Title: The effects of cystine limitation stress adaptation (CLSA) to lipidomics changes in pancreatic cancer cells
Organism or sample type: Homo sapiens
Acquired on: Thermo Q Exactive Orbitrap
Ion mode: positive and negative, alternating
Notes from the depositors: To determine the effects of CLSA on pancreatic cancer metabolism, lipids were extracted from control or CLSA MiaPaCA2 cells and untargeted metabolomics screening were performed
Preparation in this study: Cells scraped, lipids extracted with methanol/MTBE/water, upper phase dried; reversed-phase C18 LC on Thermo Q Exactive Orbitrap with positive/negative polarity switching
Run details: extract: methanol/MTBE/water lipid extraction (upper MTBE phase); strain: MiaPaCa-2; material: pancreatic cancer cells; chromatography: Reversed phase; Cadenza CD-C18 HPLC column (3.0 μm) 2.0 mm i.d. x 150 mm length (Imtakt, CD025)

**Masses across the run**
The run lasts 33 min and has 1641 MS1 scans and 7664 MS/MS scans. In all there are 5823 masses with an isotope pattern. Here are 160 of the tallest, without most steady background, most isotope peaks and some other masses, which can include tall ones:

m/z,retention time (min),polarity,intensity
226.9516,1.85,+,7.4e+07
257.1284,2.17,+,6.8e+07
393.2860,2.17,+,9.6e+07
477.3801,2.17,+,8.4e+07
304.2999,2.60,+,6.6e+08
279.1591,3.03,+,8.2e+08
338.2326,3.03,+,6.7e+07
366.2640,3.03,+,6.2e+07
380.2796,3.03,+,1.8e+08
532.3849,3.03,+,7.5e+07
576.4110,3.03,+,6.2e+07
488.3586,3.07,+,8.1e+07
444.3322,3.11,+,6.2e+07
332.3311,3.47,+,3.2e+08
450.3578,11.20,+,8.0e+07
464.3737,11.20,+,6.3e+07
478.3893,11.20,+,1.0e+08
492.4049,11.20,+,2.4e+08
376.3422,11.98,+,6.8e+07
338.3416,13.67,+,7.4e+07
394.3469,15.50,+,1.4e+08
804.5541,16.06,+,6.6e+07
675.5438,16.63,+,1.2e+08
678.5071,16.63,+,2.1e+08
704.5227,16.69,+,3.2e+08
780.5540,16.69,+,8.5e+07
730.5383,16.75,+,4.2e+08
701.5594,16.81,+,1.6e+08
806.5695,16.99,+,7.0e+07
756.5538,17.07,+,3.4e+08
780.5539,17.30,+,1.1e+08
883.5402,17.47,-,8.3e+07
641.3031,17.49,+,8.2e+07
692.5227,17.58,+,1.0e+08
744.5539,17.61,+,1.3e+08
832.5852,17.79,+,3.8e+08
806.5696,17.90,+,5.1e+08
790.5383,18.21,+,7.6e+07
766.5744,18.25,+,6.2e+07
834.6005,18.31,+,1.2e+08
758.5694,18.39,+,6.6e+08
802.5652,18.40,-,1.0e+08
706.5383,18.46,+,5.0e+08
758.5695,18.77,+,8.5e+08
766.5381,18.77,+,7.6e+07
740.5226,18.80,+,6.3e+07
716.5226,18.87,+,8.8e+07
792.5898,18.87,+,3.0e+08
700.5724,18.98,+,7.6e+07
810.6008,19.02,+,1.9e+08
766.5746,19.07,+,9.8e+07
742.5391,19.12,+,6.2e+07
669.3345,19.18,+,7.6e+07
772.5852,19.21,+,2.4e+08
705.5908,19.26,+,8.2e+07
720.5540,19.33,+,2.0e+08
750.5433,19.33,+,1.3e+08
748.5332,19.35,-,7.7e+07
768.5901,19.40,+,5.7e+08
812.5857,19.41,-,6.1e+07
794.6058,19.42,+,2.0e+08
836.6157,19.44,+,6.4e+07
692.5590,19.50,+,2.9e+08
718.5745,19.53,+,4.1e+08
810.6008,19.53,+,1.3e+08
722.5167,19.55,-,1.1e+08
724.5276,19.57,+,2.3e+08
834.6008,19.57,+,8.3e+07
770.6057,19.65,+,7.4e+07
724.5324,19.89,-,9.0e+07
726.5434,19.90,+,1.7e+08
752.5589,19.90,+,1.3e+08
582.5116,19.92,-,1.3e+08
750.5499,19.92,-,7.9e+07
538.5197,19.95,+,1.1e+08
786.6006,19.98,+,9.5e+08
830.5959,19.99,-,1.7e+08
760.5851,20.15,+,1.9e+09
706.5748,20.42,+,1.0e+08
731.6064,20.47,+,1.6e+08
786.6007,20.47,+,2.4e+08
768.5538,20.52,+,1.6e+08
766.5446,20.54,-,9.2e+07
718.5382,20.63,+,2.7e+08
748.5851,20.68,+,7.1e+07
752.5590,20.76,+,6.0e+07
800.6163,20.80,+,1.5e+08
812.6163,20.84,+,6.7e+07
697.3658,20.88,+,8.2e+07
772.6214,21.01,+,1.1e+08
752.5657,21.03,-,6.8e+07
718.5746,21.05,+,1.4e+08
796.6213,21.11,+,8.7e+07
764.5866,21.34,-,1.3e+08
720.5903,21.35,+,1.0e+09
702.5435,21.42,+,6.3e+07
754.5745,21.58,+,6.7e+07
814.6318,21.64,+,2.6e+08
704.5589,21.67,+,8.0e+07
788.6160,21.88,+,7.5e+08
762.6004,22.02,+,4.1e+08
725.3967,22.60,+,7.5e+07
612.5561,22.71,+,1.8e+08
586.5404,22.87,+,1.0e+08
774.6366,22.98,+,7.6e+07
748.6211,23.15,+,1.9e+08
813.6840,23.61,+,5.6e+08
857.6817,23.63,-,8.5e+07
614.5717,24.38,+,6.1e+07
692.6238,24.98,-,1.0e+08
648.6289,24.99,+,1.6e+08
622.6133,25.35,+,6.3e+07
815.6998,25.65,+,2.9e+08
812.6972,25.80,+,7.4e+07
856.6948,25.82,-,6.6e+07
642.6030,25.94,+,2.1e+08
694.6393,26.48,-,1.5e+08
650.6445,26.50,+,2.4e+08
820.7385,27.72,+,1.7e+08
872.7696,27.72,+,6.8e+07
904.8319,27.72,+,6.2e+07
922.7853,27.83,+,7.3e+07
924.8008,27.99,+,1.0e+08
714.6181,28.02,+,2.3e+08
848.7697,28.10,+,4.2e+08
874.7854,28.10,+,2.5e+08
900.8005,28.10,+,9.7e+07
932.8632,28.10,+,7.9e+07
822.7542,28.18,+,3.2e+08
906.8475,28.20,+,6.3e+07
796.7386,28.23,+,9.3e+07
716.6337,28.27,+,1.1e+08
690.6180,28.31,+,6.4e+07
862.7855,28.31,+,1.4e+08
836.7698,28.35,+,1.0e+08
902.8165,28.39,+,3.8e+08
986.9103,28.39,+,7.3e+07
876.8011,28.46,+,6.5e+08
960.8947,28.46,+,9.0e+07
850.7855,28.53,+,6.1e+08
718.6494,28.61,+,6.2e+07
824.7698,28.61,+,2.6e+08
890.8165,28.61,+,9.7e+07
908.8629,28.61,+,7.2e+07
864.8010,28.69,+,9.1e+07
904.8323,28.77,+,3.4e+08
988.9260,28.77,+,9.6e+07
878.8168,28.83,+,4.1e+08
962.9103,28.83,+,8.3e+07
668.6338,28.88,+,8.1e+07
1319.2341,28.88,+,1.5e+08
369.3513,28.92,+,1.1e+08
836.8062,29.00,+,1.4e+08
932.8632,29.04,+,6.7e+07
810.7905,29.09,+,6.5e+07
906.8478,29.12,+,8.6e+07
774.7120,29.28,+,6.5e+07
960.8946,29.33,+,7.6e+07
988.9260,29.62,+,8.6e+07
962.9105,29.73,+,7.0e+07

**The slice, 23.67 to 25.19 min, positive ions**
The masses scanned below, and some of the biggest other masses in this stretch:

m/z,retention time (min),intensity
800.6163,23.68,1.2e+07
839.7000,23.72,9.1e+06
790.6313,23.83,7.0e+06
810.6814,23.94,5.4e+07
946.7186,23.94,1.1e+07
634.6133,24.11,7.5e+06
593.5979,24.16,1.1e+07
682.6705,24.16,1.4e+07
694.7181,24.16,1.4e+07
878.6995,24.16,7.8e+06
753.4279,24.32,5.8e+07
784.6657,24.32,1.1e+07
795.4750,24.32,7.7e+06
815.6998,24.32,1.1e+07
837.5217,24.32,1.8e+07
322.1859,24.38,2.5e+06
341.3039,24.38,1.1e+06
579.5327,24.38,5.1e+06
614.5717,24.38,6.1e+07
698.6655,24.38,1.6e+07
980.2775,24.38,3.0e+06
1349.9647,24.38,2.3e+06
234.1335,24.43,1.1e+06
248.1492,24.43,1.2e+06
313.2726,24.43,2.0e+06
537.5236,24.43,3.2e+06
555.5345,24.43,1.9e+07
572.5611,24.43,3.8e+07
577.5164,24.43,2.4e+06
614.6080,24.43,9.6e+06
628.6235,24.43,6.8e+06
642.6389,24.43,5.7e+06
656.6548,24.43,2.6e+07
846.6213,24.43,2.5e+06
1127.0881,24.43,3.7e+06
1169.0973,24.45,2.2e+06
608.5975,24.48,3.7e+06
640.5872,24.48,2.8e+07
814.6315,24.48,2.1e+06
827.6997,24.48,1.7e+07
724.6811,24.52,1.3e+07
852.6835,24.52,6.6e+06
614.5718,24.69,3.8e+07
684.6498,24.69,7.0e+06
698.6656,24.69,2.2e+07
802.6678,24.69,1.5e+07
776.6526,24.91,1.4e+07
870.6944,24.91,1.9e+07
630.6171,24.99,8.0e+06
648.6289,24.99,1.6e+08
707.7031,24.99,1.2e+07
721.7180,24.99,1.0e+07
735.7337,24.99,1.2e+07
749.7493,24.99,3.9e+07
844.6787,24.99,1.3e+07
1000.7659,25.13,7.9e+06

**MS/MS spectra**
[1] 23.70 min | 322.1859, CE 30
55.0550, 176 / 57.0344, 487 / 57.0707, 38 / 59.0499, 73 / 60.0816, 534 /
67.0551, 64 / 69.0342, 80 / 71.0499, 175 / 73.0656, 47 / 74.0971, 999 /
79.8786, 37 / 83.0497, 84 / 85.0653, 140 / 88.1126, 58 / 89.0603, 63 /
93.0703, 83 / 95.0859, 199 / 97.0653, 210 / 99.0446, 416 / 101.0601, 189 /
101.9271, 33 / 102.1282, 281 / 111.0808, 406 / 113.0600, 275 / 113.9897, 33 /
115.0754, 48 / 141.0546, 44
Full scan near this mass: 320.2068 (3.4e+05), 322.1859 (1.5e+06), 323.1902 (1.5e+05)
Best ion formula, uncertain: C14H28NO7+. Estimated probability 0.76.
Annotated peaks:
  55.0550 C4H7+
  57.0344 C3H5O+
  59.0499 C3H7O+
  67.0551 C5H7+
  69.0342 C4H5O+
  71.0499 C4H7O+
  73.0656 C4H9O+
  83.0497 C5H7O+
  85.0653 C5H9O+
  89.0603 C4H9O2+
  93.0703 C7H9+
  95.0859 C7H11+
  97.0653 C6H9O+
  99.0446 C5H7O2+
  101.0601 C5H9O2+
  111.0808 C7H11O+
  113.0600 C6H9O2+
  115.0754 C6H11O2+
  141.0546 C7H9O3+

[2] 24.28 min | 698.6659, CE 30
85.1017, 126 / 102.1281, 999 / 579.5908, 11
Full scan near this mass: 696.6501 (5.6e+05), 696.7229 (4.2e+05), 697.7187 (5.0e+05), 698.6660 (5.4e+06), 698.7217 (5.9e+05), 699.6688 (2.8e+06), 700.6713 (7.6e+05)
Best ion formula, uncertain: C43H88NO5+. Estimated probability 0.61.
Annotated peaks:
  85.1017 C6H13+

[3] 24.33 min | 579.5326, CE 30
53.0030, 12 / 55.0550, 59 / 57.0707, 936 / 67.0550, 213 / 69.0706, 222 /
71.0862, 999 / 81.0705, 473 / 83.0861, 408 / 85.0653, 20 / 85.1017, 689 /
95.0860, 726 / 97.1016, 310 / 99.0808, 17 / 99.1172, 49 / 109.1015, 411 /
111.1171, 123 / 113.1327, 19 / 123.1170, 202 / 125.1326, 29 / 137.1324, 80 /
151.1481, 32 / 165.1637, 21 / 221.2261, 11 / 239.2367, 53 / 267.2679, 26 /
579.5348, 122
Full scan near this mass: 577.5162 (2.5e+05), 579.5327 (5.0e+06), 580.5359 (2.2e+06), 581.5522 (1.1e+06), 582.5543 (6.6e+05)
Likely formula C37H72O5 ([M+H-H2O]+, ion C37H71O4+). Estimated probability 0.86. Likely class: Glycerolipids.
Annotated peaks:
  55.0550 C4H7+
  57.0707 C4H9+
  67.0550 C5H7+
  69.0706 C5H9+
  71.0862 C5H11+
  81.0705 C6H9+
  83.0861 C6H11+
  85.1017 C6H13+
  95.0860 C7H11+
  97.1016 C7H13+
  99.1172 C7H15+
  109.1015 C8H13+
  111.1171 C8H15+
  123.1170 C9H15+
  137.1324 C10H17+
  239.2367 C16H31O+
  579.5348 precursor

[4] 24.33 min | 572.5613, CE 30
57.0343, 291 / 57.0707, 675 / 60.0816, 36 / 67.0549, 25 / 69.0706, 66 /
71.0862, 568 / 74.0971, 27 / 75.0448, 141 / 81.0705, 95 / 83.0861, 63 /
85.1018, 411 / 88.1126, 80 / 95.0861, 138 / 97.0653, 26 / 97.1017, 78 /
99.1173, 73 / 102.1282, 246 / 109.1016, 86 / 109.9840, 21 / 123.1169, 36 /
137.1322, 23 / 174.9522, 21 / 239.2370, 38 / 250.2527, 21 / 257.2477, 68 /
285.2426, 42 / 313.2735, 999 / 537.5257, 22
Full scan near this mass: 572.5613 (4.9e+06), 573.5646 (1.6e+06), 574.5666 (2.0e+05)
Composition C35H74NO4+; not identified further. Estimated probability 1.00. Likely class: Glycerolipids.
Annotated peaks:
  57.0343 C3H5O+
  57.0707 C4H9+
  69.0706 C5H9+
  71.0862 C5H11+
  75.0448 C3H7O2+
  81.0705 C6H9+
  83.0861 C6H11+
  85.1018 C6H13+
  95.0861 C7H11+
  97.1017 C7H13+
  99.1173 C7H15+
  109.1016 C8H13+
  257.2477 C16H33O2+
  285.2426 C17H33O3+
  313.2735 C19H37O3+

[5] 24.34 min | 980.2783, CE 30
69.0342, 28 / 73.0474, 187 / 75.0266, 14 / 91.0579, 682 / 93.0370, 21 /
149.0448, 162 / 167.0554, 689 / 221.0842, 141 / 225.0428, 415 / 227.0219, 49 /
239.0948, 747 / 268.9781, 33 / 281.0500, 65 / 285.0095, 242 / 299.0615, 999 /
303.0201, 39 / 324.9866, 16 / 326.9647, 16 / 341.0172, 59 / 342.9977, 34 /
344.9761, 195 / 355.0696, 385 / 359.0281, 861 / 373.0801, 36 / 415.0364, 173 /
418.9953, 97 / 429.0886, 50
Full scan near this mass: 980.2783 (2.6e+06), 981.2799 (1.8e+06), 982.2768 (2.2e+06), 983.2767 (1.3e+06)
Likely siloxane background ion. Estimated probability 0.95.

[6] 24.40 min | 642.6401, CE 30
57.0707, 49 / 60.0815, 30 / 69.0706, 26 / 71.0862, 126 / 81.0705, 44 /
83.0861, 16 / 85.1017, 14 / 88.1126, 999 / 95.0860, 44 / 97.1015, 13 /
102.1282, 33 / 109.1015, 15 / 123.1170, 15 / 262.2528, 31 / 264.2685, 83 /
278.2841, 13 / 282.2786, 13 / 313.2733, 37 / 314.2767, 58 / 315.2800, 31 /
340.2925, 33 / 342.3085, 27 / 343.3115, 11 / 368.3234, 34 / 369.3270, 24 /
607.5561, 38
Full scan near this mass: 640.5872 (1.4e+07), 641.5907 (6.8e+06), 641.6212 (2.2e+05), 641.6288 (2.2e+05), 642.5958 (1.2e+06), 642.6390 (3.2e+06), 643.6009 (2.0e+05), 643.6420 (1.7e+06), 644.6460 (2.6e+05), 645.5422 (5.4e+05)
Candidate ion formulas, none certain: C40H84NO4+ 0.85. Under C40H84NO4+: fragments: 264.2685 C18H34N+, 95.0860 C7H11+, 81.0705 C6H9+, 71.0862 C5H11+, 57.0707 C4H9+. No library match.

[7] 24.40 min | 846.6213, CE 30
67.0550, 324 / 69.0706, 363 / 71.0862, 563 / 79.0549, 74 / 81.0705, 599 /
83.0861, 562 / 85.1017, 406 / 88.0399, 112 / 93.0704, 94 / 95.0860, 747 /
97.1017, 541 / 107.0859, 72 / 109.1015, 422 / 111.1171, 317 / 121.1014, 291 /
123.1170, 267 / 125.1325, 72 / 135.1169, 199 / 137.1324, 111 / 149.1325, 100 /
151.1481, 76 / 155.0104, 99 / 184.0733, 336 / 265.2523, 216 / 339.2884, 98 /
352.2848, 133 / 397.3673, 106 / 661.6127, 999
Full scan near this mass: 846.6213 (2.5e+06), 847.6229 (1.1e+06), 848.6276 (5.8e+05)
Level 3: PS 40:1 | C46H88NO10P | [M+H]+.
Annotated peaks:
  67.0550 C5H7+
  69.0706 C5H9+
  71.0862 C5H11+
  79.0549 C6H7+
  81.0705 C6H9+
  83.0861 C6H11+
  85.1017 C6H13+
  88.0399 C3H6NO2+
  93.0704 C7H9+
  95.0860 C7H11+
  97.1017 C7H13+
  107.0859 C8H11+
  109.1015 C8H13+
  111.1171 C8H15+
  121.1014 C9H13+
  123.1170 C9H15+
  125.1325 C9H17+
  135.1169 C10H15+
  137.1324 C10H17+
  149.1325 C11H17+
  151.1481 C11H19+
  155.0104 C3H8O5P+
  265.2523 C18H33O+
  339.2884 C21H39O3+
  352.2848 C21H38NO3+
  397.3673 C25H49O3+
  661.6127 C43H81O4+

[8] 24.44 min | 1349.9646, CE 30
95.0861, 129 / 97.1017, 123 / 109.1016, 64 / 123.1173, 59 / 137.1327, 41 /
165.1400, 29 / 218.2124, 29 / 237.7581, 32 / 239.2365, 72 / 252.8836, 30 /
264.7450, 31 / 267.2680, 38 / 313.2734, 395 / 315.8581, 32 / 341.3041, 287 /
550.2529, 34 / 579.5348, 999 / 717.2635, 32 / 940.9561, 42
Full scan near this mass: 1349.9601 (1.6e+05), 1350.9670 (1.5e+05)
Fragments with one fitting formula: 123.1173 C9H15+, 109.1016 C8H13+, 97.1017 C7H13+, 95.0861 C7H11+. No confident formula. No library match.

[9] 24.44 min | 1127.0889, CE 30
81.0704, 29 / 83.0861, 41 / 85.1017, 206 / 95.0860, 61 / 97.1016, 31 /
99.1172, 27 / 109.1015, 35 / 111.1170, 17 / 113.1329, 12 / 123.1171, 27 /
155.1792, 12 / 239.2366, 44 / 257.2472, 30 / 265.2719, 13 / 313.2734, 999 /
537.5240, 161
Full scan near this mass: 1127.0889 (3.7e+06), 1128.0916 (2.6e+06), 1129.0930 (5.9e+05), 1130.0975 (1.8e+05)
Comes out with scan 4, and together they fit one molecule, C35H70O4, as [M+NH4]+ there and [2M+NH4]+ here. Likely the lipid MG 32:0 (C35H70O4, [2M+NH4]+). This ion alone may not settle the call. Estimated probability 0.82.
Annotated peaks:
  83.0861 C6H11+
  85.1017 C6H13+
  95.0860 C7H11+
  239.2366 C16H31O+
  313.2734 C19H37O3+

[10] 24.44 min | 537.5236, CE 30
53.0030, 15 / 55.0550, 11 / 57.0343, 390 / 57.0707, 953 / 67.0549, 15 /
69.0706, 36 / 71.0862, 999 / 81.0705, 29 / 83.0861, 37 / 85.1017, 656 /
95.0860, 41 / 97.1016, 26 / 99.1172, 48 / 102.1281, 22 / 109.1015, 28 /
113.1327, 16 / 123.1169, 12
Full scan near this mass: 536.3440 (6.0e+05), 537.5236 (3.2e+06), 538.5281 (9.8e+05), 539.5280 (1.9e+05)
Appears at about the same time as scan 4, and together they fit one molecule, C35H70O4, as [M+NH4]+ there and [M+H-H2O]+ here. So this ion is probably C35H69O3+.
Annotated peaks:
  57.0343 C3H5O+
  57.0707 C4H9+
  71.0862 C5H11+
  85.1017 C6H13+
  95.0860 C7H11+
  99.1172 C7H15+

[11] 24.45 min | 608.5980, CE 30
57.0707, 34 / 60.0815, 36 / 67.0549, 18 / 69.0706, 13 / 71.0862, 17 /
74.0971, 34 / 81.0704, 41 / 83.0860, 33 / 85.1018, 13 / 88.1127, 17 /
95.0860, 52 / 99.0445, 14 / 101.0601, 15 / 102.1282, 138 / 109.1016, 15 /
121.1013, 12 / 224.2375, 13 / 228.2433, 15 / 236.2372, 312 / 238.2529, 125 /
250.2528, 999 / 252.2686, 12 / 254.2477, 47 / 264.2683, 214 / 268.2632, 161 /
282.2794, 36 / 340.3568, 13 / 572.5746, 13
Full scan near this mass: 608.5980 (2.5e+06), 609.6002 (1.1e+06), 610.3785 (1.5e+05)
Composition C39H78NO3+; not identified further. Estimated probability 1.00. Likely class: Sphingolipids.
Annotated peaks:
  81.0704 C6H9+
  95.0860 C7H11+
  102.1282 C6H16N+
  236.2372 C16H30N+
  238.2529 C16H32N+
  250.2528 C17H32N+
  254.2477 C16H32NO+
  264.2683 C18H34N+
  268.2632 C17H34NO+

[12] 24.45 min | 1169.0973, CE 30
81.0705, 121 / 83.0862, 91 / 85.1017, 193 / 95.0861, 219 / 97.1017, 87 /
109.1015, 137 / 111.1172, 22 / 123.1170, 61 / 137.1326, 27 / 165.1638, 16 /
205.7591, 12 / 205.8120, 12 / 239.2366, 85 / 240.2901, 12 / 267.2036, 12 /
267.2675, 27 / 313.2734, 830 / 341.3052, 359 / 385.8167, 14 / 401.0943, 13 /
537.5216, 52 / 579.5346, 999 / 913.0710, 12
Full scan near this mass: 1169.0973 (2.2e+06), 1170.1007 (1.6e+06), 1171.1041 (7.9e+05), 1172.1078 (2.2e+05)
Fragments with one fitting formula: 123.1170 C9H15+, 109.1015 C8H13+, 97.1017 C7H13+, 95.0861 C7H11+, 85.1017 C6H13+, 83.0862 C6H11+, 81.0705 C6H9+. No confident formula. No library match.

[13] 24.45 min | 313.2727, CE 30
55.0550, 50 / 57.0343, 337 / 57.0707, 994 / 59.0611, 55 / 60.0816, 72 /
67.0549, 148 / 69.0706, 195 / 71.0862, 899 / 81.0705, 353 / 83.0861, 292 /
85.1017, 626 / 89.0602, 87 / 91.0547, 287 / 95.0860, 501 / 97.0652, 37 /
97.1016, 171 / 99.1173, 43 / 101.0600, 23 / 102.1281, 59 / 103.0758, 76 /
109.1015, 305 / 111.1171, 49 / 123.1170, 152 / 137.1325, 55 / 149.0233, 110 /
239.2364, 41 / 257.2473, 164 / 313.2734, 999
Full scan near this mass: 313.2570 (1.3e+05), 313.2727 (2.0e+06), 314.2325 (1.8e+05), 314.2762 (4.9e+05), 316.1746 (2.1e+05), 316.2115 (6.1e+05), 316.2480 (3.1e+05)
Appears at about the same time as scan 9, which has this ion among its fragments, so it may be a piece formed before the scan. From this scan alone: Composition C19H37O3+; not identified further. Estimated probability 1.00. Likely class: Glycerolipids.
Annotated peaks:
  55.0550 C4H7+
  57.0343 C3H5O+
  57.0707 C4H9+
  67.0549 C5H7+
  69.0706 C5H9+
  71.0862 C5H11+
  81.0705 C6H9+
  83.0861 C6H11+
  85.1017 C6H13+
  91.0547 C7H7+
  95.0860 C7H11+
  97.1016 C7H13+
  99.1173 C7H15+
  103.0758 C5H11O2+
  109.1015 C8H13+
  111.1171 C8H15+
  123.1170 C9H15+
  137.1325 C10H17+
  239.2364 C16H31O+ (loss of C3H6O2)
  257.2473 C16H33O2+ (loss of C3H4O)
  313.2734 precursor

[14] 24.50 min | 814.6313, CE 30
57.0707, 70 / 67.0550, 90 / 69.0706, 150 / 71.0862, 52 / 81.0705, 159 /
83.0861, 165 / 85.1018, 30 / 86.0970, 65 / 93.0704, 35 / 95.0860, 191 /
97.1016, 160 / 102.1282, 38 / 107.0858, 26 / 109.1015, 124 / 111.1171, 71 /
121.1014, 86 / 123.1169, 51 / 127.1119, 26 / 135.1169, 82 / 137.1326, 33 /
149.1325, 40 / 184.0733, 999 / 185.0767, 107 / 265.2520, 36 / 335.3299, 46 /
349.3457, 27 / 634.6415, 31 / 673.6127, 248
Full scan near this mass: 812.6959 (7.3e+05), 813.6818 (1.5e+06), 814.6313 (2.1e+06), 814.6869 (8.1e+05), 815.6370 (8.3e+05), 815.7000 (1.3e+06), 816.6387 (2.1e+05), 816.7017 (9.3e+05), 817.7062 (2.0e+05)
Composition C46H89NO8P+; not identified further. Estimated probability 0.99. Likely class: Glycerophospholipids.
Annotated peaks:
  57.0707 C4H9+
  67.0550 C5H7+
  69.0706 C5H9+
  71.0862 C5H11+
  81.0705 C6H9+
  83.0861 C6H11+
  86.0970 C5H12N+
  95.0860 C7H11+
  97.1016 C7H13+
  109.1015 C8H13+
  111.1171 C8H15+
  121.1014 C9H13+
  123.1169 C9H15+
  135.1169 C10H15+
  184.0733 C5H15NO4P+
  335.3299 C23H43O+
  673.6127 C44H81O4+

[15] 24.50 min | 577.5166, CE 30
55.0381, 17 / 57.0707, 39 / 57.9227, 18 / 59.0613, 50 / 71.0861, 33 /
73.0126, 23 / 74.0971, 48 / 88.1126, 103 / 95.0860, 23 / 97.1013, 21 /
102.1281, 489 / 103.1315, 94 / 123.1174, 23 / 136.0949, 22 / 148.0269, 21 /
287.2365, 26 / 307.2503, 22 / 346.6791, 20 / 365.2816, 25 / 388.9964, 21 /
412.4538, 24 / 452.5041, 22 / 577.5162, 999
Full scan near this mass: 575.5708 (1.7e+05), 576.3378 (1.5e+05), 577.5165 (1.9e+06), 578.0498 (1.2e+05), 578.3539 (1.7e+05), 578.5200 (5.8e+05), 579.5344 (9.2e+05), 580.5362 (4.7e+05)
Composition C35H70NaO4+; not identified further. This ion alone may not settle the call.

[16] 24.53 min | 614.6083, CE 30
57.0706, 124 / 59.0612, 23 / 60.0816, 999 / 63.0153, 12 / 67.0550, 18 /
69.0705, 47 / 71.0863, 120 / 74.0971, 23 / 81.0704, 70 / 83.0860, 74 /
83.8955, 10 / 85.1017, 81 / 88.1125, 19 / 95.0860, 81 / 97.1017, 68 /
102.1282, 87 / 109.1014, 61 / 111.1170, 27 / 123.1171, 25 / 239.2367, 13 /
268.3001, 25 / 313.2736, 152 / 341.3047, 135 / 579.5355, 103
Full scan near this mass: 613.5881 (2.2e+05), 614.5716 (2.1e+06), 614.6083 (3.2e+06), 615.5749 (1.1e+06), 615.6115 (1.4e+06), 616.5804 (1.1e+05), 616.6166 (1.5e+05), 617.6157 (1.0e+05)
Candidate ion formulas, none certain: C38H80NO4+ 0.88. Under C38H80NO4+: fragment formulas: 313.2736 C19H37O3+, 109.1014 C8H13+, 97.1017 C7H13+, 95.0860 C7H11+, 85.1017 C6H13+, 83.0860 C6H11+, 81.0704 C6H9+, 71.0863 C5H11+, 69.0705 C5H9+, 57.0706 C4H9+. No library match.

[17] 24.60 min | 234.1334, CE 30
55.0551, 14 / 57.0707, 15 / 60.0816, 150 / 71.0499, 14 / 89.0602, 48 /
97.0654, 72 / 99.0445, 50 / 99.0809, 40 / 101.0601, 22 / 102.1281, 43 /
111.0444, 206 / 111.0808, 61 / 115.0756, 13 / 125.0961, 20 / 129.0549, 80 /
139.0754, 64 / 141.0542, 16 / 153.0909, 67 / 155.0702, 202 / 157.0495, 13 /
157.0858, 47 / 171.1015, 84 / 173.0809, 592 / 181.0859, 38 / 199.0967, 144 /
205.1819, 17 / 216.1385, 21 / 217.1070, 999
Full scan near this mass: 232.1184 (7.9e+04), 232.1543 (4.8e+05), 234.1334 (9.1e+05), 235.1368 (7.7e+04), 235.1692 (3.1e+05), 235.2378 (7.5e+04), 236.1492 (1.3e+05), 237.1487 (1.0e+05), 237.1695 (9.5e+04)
Composition C10H20NO5+; not identified further. Estimated probability 1.00.
Annotated peaks:
  89.0602 C4H9O2+
  97.0654 C6H9O+
  99.0445 C5H7O2+
  111.0444 C6H7O2+
  111.0808 C7H11O+
  129.0549 C6H9O3+
  139.0754 C8H11O2+
  153.0909 C9H13O2+
  155.0702 C8H11O3+
  157.0858 C8H13O3+ (loss of C2H7NO2)
  171.1015 C9H15O3+ (loss of CH5NO2)
  173.0809 C8H13O4+ (loss of C2H7NO)
  199.0967 C10H15O4+ (loss of H2O + NH3)
  217.1070 C10H17O5+ (loss of NH3)

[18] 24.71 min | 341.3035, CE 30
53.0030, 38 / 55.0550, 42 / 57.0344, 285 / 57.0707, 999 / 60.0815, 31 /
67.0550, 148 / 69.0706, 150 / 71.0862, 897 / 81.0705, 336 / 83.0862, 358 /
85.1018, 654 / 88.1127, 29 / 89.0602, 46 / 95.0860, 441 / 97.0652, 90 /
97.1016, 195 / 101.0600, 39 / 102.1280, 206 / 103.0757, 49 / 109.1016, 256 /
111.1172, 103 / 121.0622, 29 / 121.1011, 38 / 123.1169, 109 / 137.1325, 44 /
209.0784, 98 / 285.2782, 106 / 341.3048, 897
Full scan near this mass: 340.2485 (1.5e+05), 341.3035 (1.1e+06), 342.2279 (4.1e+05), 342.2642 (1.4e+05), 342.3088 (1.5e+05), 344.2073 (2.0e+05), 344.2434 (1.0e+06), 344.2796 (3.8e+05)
Composition C21H41O3+; not identified further. Estimated probability 1.00. Likely class: Glycerolipids. Possibly formed in the source.
Annotated peaks:
  55.0550 C4H7+
  57.0344 C3H5O+
  57.0707 C4H9+
  67.0550 C5H7+
  69.0706 C5H9+
  71.0862 C5H11+
  81.0705 C6H9+
  83.0862 C6H11+
  85.1018 C6H13+
  95.0860 C7H11+
  97.0652 C6H9O+
  97.1016 C7H13+
  103.0757 C5H11O2+
  109.1016 C8H13+
  111.1172 C8H15+
  123.1169 C9H15+
  137.1325 C10H17+
  285.2782 C18H37O2+ (loss of C3H4O)
  341.3048 precursor

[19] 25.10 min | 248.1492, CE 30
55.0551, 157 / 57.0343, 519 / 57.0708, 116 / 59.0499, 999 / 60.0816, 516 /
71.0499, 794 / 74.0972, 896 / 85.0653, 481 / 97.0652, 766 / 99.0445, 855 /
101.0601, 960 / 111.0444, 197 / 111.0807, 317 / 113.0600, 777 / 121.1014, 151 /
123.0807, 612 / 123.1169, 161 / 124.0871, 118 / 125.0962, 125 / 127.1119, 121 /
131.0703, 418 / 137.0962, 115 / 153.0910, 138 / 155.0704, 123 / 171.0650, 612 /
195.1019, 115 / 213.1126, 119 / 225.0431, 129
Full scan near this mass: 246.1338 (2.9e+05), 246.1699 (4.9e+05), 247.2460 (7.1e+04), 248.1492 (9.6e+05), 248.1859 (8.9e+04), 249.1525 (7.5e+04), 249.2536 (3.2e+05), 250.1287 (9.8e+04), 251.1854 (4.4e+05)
Best ion formula, uncertain: C11H22NO5+. Estimated probability 0.87.
Annotated peaks:
  55.0551 C4H7+
  57.0343 C3H5O+
  57.0708 C4H9+
  59.0499 C3H7O+
  71.0499 C4H7O+
  85.0653 C5H9O+
  97.0652 C6H9O+
  99.0445 C5H7O2+
  101.0601 C5H9O2+
  111.0444 C6H7O2+
  111.0807 C7H11O+
  113.0600 C6H9O2+
  121.1014 C9H13+
  123.0807 C8H11O+
  123.1169 C9H15+
  125.0962 C8H13O+
  127.1119 C8H15O+
  131.0703 C6H11O3+
  137.0962 C9H13O+
  153.0910 C9H13O2+
  155.0704 C8H11O3+
  171.0650 C8H11O4+
  195.1019 C11H15O3+ (loss of 2 H2O + NH3)
  213.1126 C11H17O4+ (loss of H2O + NH3)

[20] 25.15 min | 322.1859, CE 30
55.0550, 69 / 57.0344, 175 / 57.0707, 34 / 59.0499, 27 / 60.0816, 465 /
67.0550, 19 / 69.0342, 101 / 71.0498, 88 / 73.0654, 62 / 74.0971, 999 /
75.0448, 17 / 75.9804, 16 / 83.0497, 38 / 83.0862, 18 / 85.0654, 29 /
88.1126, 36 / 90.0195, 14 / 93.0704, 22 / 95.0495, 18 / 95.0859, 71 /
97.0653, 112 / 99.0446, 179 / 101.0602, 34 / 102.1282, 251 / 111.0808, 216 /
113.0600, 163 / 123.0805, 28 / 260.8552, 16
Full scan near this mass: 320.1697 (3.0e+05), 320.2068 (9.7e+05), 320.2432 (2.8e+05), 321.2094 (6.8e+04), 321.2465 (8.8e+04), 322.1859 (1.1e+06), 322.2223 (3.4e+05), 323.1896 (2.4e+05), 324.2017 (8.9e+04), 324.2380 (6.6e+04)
Best ion formula, uncertain: C14H28NO7+. Estimated probability 0.76.
Annotated peaks:
  55.0550 C4H7+
  57.0344 C3H5O+
  69.0342 C4H5O+
  71.0498 C4H7O+
  73.0654 C4H9O+
  95.0859 C7H11+
  97.0653 C6H9O+
  99.0446 C5H7O2+
  111.0808 C7H11O+
  113.0600 C6H9O2+

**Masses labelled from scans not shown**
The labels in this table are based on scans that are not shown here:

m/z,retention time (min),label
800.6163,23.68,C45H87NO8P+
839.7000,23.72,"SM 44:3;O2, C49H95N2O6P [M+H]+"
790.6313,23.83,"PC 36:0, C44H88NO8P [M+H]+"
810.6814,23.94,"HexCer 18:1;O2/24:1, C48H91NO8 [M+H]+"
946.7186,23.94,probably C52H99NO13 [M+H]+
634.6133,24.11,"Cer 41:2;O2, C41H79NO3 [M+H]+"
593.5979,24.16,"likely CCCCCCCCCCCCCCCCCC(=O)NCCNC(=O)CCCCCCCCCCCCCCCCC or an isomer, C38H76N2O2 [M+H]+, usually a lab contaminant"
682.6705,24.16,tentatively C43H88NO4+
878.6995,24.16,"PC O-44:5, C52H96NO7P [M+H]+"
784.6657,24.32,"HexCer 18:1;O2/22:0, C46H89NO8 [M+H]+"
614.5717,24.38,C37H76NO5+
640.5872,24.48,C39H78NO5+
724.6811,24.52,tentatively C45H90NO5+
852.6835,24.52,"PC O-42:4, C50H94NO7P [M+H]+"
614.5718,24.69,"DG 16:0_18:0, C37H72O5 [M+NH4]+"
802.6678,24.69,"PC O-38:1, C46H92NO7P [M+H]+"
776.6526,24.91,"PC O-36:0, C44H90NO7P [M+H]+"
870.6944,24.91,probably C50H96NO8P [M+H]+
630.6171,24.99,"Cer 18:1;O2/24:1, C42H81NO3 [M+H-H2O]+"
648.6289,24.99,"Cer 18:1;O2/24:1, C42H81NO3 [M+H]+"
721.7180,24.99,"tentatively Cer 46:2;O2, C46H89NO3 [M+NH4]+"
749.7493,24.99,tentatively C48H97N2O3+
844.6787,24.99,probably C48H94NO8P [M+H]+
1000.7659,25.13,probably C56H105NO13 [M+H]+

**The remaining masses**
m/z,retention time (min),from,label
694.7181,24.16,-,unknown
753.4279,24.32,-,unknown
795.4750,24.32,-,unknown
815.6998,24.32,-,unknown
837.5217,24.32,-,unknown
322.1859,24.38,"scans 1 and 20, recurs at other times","tentatively C14H28NO7+ (perhaps background, or a peak's tail)"
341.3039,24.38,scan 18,C21H41O3+
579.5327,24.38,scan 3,probably C37H72O5 [M+H-H2O]+
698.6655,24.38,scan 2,tentatively C43H88NO5+
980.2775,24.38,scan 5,probably a siloxane background ion
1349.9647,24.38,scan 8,unknown
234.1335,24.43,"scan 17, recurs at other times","C10H20NO5+ (perhaps background, or a peak's tail)"
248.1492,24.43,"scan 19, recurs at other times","tentatively C11H22NO5+ (perhaps background, or a peak's tail)"
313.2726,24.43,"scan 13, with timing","C19H37O3+, probably an in-source fragment of the molecule that gives 1127.0881 (likely MG 32:0)"
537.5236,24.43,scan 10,tentatively C35H69O3+
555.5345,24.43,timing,probably [M+H]+ of the molecule that gives 1127.0881 (likely MG 32:0)
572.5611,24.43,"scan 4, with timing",probably [M+NH4]+ of the molecule that gives 1127.0881 (likely MG 32:0)
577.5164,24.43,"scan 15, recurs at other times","probably C35H70NaO4+ (perhaps background, or a peak's tail)"
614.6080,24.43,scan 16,unknown
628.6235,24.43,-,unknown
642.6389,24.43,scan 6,unknown
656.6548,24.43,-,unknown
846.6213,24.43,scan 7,"PS 40:1, C46H88NO10P [M+H]+"
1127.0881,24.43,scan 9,"likely MG 32:0, C35H70O4 [2M+NH4]+"
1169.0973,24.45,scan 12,unknown
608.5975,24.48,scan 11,C39H78NO3+
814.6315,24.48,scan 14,C46H89NO8P+
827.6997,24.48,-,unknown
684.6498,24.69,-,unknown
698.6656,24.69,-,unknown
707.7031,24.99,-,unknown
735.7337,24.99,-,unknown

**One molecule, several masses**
- At 24.43 min, 4 masses probably come from one molecule, likely MG 32:0 (C35H70O4): 1127.0881 [2M+NH4]+, 555.5345 [M+H]+, 572.5611 [M+NH4]+ and 313.2726 fragment.